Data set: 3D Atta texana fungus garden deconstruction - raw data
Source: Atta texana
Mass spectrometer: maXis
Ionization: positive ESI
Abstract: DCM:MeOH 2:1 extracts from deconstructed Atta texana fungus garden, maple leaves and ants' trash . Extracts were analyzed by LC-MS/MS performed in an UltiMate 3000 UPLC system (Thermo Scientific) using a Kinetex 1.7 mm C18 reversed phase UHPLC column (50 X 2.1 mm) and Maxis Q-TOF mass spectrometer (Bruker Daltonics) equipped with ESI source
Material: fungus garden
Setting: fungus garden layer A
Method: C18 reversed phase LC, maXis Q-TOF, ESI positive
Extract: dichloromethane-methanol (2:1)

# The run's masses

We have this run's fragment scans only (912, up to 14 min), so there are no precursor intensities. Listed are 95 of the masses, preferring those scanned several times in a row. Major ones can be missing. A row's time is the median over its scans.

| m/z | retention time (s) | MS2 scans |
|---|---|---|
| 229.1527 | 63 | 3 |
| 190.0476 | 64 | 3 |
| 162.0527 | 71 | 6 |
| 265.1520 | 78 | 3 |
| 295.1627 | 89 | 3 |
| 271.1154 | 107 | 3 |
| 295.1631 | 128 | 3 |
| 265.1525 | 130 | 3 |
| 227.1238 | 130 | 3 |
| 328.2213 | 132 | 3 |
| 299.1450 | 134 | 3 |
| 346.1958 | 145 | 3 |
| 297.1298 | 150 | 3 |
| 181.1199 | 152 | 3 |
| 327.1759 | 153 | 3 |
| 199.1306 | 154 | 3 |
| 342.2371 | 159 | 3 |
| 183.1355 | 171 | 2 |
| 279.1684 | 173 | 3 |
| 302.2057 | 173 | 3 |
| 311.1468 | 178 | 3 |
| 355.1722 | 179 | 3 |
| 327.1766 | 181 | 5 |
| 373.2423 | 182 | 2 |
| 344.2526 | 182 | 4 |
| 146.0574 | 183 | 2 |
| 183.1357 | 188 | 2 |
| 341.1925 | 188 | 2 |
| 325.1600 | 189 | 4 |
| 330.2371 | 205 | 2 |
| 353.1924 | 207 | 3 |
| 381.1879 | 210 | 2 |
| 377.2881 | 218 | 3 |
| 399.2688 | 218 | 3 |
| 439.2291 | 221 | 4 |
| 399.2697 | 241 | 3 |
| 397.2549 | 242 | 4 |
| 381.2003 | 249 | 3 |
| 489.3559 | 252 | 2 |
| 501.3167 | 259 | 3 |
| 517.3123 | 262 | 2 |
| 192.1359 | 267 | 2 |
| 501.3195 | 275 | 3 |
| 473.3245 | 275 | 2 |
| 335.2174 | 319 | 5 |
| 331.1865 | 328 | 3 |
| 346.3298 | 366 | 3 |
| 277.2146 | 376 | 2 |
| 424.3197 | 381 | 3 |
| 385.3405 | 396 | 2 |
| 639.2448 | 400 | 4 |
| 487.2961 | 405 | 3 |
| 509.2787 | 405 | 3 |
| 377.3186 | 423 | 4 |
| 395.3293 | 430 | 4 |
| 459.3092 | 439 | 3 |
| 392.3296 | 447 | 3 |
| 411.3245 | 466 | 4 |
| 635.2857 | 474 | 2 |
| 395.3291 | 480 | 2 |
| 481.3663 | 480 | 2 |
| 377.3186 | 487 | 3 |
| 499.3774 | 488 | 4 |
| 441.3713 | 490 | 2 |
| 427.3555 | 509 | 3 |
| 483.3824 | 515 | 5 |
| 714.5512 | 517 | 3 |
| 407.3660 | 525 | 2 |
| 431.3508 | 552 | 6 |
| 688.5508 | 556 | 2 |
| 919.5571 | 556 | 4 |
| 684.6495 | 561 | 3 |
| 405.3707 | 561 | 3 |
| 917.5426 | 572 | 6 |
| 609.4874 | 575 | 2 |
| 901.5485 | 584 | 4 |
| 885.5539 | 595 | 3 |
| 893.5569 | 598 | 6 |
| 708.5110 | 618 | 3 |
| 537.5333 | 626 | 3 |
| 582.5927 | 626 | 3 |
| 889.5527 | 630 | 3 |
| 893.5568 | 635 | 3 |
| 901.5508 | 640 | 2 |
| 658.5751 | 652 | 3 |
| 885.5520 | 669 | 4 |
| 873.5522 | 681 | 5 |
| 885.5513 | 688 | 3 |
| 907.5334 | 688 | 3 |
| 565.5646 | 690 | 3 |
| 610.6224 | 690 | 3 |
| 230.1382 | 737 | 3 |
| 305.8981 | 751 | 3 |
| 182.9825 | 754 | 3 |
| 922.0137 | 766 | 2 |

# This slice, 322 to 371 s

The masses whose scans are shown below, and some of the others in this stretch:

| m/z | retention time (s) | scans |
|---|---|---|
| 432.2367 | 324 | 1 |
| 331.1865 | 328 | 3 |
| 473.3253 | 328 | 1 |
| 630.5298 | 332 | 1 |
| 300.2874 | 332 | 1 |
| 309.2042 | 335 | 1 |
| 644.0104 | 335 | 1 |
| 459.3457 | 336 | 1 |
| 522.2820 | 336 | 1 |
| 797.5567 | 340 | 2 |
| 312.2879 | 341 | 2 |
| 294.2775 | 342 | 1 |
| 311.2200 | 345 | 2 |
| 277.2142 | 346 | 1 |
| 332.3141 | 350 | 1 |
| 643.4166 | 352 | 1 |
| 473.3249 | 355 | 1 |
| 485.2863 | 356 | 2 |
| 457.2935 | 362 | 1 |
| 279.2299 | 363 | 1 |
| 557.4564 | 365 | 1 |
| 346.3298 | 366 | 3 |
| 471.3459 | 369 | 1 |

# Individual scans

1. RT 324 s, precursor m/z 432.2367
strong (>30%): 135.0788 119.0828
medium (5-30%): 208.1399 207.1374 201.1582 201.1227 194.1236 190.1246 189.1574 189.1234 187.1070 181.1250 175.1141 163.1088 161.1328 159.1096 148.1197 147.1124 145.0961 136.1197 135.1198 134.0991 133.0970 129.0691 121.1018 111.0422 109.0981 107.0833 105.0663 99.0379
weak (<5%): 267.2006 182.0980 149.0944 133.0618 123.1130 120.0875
The ion is C24H34NO6+. A better scan would help confirm this. Some main peaks are unassigned, so the spectrum may be mixed.

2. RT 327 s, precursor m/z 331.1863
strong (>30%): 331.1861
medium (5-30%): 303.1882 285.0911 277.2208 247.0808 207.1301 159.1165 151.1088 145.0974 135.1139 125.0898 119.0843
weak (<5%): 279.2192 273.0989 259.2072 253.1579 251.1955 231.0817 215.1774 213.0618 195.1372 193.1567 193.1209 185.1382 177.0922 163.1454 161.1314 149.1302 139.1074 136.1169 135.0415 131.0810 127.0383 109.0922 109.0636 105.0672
Tentative composition C18H28NaO4+. A better scan would help confirm this.

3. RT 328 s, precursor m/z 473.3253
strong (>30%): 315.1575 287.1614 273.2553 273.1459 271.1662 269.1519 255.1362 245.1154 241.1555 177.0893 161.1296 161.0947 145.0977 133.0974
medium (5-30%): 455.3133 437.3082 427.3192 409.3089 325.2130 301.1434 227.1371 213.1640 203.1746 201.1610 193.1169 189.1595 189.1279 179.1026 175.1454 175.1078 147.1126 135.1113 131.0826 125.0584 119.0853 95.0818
The ion is C29H45O5+. A better scan would help confirm this. Some main peaks are unassigned, so the spectrum may be mixed.

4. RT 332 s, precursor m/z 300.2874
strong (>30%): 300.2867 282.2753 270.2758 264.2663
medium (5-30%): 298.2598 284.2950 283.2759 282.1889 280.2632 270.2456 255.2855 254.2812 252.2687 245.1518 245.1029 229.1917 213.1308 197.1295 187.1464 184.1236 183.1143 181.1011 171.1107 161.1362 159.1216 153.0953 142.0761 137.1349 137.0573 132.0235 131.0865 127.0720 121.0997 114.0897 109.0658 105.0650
Mass differences fit 2 H2O to 264.2663, CH2O2 to 254.2812. Formula: undetermined. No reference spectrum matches.

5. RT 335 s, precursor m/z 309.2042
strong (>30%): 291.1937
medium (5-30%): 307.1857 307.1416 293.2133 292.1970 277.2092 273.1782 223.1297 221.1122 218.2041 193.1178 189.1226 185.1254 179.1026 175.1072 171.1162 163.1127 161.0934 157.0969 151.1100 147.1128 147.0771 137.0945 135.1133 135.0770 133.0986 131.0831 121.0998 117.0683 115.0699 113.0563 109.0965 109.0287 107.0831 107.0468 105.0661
Tentative composition C18H29O4+. A better scan would help confirm this. Some main peaks are unassigned, so the spectrum may be mixed.

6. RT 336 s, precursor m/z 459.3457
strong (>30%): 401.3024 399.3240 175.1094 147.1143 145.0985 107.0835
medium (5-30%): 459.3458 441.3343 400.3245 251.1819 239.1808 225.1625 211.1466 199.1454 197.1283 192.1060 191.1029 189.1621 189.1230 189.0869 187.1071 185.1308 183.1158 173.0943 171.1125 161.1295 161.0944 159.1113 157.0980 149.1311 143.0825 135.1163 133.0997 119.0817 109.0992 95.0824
The ion is C29H47O4+. A better scan would help confirm this. Some main peaks are unassigned, so the spectrum may be mixed.

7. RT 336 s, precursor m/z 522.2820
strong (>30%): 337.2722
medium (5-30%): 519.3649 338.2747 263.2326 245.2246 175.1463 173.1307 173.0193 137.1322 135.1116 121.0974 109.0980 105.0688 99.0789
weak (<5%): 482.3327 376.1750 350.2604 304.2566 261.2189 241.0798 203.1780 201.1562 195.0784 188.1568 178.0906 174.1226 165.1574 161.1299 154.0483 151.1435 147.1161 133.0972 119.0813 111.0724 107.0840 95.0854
Tentative composition C24H45NO9P+. Confidence 0.67. Likely class: Glycerophospholipids.
Fragment ions:
137.1322 C10H17+
147.1161 C11H15+
337.2722 C21H37O3+ loss of C3H8NO6P

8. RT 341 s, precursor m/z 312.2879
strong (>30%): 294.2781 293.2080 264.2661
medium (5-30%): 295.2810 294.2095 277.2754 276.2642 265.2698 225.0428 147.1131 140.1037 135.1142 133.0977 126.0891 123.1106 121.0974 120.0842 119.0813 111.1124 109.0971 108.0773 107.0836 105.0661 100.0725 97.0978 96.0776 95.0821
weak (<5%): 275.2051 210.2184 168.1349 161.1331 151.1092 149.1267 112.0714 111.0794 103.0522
Tentatively the lipid SPB 19:2;O2 (C19H37NO2, [M+H]+). Some main peaks are unassigned, so the spectrum may be mixed.

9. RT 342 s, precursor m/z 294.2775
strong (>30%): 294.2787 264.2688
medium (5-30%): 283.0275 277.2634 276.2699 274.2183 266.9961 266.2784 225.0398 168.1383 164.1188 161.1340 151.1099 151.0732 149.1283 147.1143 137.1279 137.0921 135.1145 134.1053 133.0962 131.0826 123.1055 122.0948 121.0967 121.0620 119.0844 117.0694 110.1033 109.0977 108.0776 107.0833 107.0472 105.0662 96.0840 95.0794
Comes out with scan 8, and the two masses fit one molecule, C19H37NO2, as [M+H]+ there and [M+H-H2O]+ here. So this ion is probably C19H36NO+.

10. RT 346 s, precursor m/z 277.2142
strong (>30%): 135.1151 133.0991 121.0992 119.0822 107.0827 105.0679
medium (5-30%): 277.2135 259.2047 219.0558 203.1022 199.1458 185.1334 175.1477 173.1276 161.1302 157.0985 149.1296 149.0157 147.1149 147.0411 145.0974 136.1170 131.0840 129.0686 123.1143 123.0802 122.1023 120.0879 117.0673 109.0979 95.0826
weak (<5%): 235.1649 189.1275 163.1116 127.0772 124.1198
Tentative composition C18H29O2+. A better scan would help confirm this. Some main peaks are unassigned, so the spectrum may be mixed.

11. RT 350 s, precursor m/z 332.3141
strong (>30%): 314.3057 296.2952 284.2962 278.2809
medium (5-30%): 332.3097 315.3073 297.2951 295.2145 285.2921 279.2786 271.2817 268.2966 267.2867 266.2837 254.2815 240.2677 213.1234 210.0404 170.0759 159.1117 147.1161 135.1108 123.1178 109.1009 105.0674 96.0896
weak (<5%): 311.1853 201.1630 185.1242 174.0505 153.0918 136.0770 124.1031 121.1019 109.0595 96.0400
C19H42NO3+; most likely C19H41NO3 as [M+H]+. No structure assigned. A better scan would help confirm this. Confidence 0.73.
Fragment ions:
109.1009 C8H13+
121.1019 C9H13+
147.1161 C11H15+
240.2677 C16H34N+ loss of C3H8O3
266.2837 C18H36N+
296.2952 C19H38NO+ loss of 2 H2O
314.3057 C19H40NO2+ loss of H2O

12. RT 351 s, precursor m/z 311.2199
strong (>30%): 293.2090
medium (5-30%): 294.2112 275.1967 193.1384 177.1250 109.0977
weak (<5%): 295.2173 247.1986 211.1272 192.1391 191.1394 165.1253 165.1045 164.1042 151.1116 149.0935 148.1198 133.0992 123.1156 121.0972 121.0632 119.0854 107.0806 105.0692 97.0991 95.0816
The ion is C18H31O4+. A better scan would help confirm this.

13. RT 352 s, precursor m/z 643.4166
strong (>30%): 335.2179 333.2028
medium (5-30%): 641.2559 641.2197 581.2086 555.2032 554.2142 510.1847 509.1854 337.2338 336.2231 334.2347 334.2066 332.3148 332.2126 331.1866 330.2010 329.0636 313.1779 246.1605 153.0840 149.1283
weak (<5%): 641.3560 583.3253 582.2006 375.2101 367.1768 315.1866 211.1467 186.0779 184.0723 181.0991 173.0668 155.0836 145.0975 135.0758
Tentative composition C36H60NaO8+. Confidence 0.59.
Fragment ions:
246.1605 C16H22O2+•
331.1866 C18H28NaO4+
333.2028 C18H30NaO4+
335.2179 C18H32NaO4+
337.2338 C18H34NaO4+

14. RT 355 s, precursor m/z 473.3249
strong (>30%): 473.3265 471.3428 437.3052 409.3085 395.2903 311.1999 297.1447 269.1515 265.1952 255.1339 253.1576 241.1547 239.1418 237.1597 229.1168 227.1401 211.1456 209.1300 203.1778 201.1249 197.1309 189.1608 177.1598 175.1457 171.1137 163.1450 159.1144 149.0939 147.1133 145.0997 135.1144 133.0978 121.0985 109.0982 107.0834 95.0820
Tentative composition C29H45O5+. Some main peaks are unassigned, so the spectrum may be mixed.

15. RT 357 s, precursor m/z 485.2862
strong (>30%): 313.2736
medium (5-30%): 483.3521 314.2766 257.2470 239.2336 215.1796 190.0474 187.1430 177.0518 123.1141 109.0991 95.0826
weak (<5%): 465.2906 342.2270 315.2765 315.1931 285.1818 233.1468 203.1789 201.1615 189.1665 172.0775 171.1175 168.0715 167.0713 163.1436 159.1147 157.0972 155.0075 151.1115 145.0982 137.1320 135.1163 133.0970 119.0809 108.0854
Probably LPG 16:0, C22H45O9P, as [M+H]+. Confidence 0.75.
Fragment ions:
135.1163 C10H15+
137.1320 C10H17+
171.1175 C13H15+
203.1789 C15H23+
215.1796 C16H23+
257.2470 C16H33O2+
285.1818 C12H30O5P+
313.2736 C19H37O3+ loss of C3H9O6P
315.1931 C13H32O6P+ loss of C9H14O3

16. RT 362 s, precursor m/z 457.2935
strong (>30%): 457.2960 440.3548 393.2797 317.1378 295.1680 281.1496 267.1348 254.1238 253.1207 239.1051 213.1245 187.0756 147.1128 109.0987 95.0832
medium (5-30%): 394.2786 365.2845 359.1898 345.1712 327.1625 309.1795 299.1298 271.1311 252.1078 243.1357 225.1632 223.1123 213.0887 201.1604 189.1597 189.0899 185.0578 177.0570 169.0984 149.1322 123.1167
The ion is C28H41O5+. A better scan would help confirm this. Some main peaks are unassigned, so the spectrum may be mixed.

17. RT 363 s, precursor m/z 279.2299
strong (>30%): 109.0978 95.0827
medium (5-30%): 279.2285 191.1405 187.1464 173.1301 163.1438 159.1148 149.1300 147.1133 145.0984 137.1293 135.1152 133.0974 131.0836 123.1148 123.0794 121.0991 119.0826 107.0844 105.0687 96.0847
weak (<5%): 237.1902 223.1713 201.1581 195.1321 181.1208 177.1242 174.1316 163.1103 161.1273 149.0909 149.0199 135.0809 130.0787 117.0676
The ion is C18H31O2+. A better scan would help confirm this. Some main peaks are unassigned, so the spectrum may be mixed.

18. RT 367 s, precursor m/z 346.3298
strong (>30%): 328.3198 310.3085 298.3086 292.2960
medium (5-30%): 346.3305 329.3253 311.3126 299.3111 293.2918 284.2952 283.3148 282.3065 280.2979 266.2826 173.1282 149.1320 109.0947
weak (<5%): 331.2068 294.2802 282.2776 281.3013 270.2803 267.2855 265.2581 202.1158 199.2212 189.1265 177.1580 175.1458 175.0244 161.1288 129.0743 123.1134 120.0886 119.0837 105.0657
The ion is C20H44NO3+. A better scan would help confirm this.

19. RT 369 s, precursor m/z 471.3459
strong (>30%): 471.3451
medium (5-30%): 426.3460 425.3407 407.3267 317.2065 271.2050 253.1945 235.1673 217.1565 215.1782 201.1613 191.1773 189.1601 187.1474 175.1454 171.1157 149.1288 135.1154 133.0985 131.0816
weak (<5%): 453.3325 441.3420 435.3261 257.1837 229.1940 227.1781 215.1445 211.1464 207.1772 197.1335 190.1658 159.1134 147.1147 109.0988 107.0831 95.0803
The ion is C30H47O4+. A better scan would help confirm this.

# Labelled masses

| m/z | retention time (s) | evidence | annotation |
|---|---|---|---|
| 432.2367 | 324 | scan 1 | probably C24H34NO6+ (the spectrum may be mixed) |
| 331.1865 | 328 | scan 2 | tentatively C18H28NaO4+ |
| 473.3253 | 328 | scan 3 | probably C29H45O5+ (the spectrum may be mixed) |
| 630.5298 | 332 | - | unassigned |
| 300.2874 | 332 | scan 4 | unassigned |
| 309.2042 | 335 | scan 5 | tentatively C18H29O4+ (the spectrum may be mixed) |
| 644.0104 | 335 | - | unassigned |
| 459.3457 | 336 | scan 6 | probably C29H47O4+ (the spectrum may be mixed) |
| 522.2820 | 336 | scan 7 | tentatively C24H45NO9P+ |
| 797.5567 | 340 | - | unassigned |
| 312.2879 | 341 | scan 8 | tentatively SPB 19:2;O2, C19H37NO2 [M+H]+ (the spectrum may be mixed) |
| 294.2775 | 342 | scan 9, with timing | probably [M+H-H2O]+ of the molecule that gives 312.2879 (tentatively SPB 19:2;O2) |
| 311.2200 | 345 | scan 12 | probably C18H31O4+ |
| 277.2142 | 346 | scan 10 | tentatively C18H29O2+ (the spectrum may be mixed) |
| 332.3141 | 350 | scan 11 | probably C19H41NO3 [M+H]+ |
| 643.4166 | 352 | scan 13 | tentatively C36H60NaO8+ |
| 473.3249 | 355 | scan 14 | tentatively C29H45O5+ (the spectrum may be mixed) |
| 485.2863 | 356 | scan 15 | likely LPG 16:0, C22H45O9P [M+H]+ |
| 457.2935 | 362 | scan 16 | probably C28H41O5+ (the spectrum may be mixed) |
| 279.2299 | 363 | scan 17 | probably C18H31O2+ (the spectrum may be mixed) |
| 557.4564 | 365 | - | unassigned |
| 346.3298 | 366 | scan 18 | probably C20H44NO3+ |
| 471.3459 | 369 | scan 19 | probably C30H47O4+ |

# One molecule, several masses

- At 341 s, 2 masses probably come from one molecule, tentatively SPB 19:2;O2 (C19H37NO2): 312.2879 [M+H]+ and 294.2775 [M+H-H2O]+.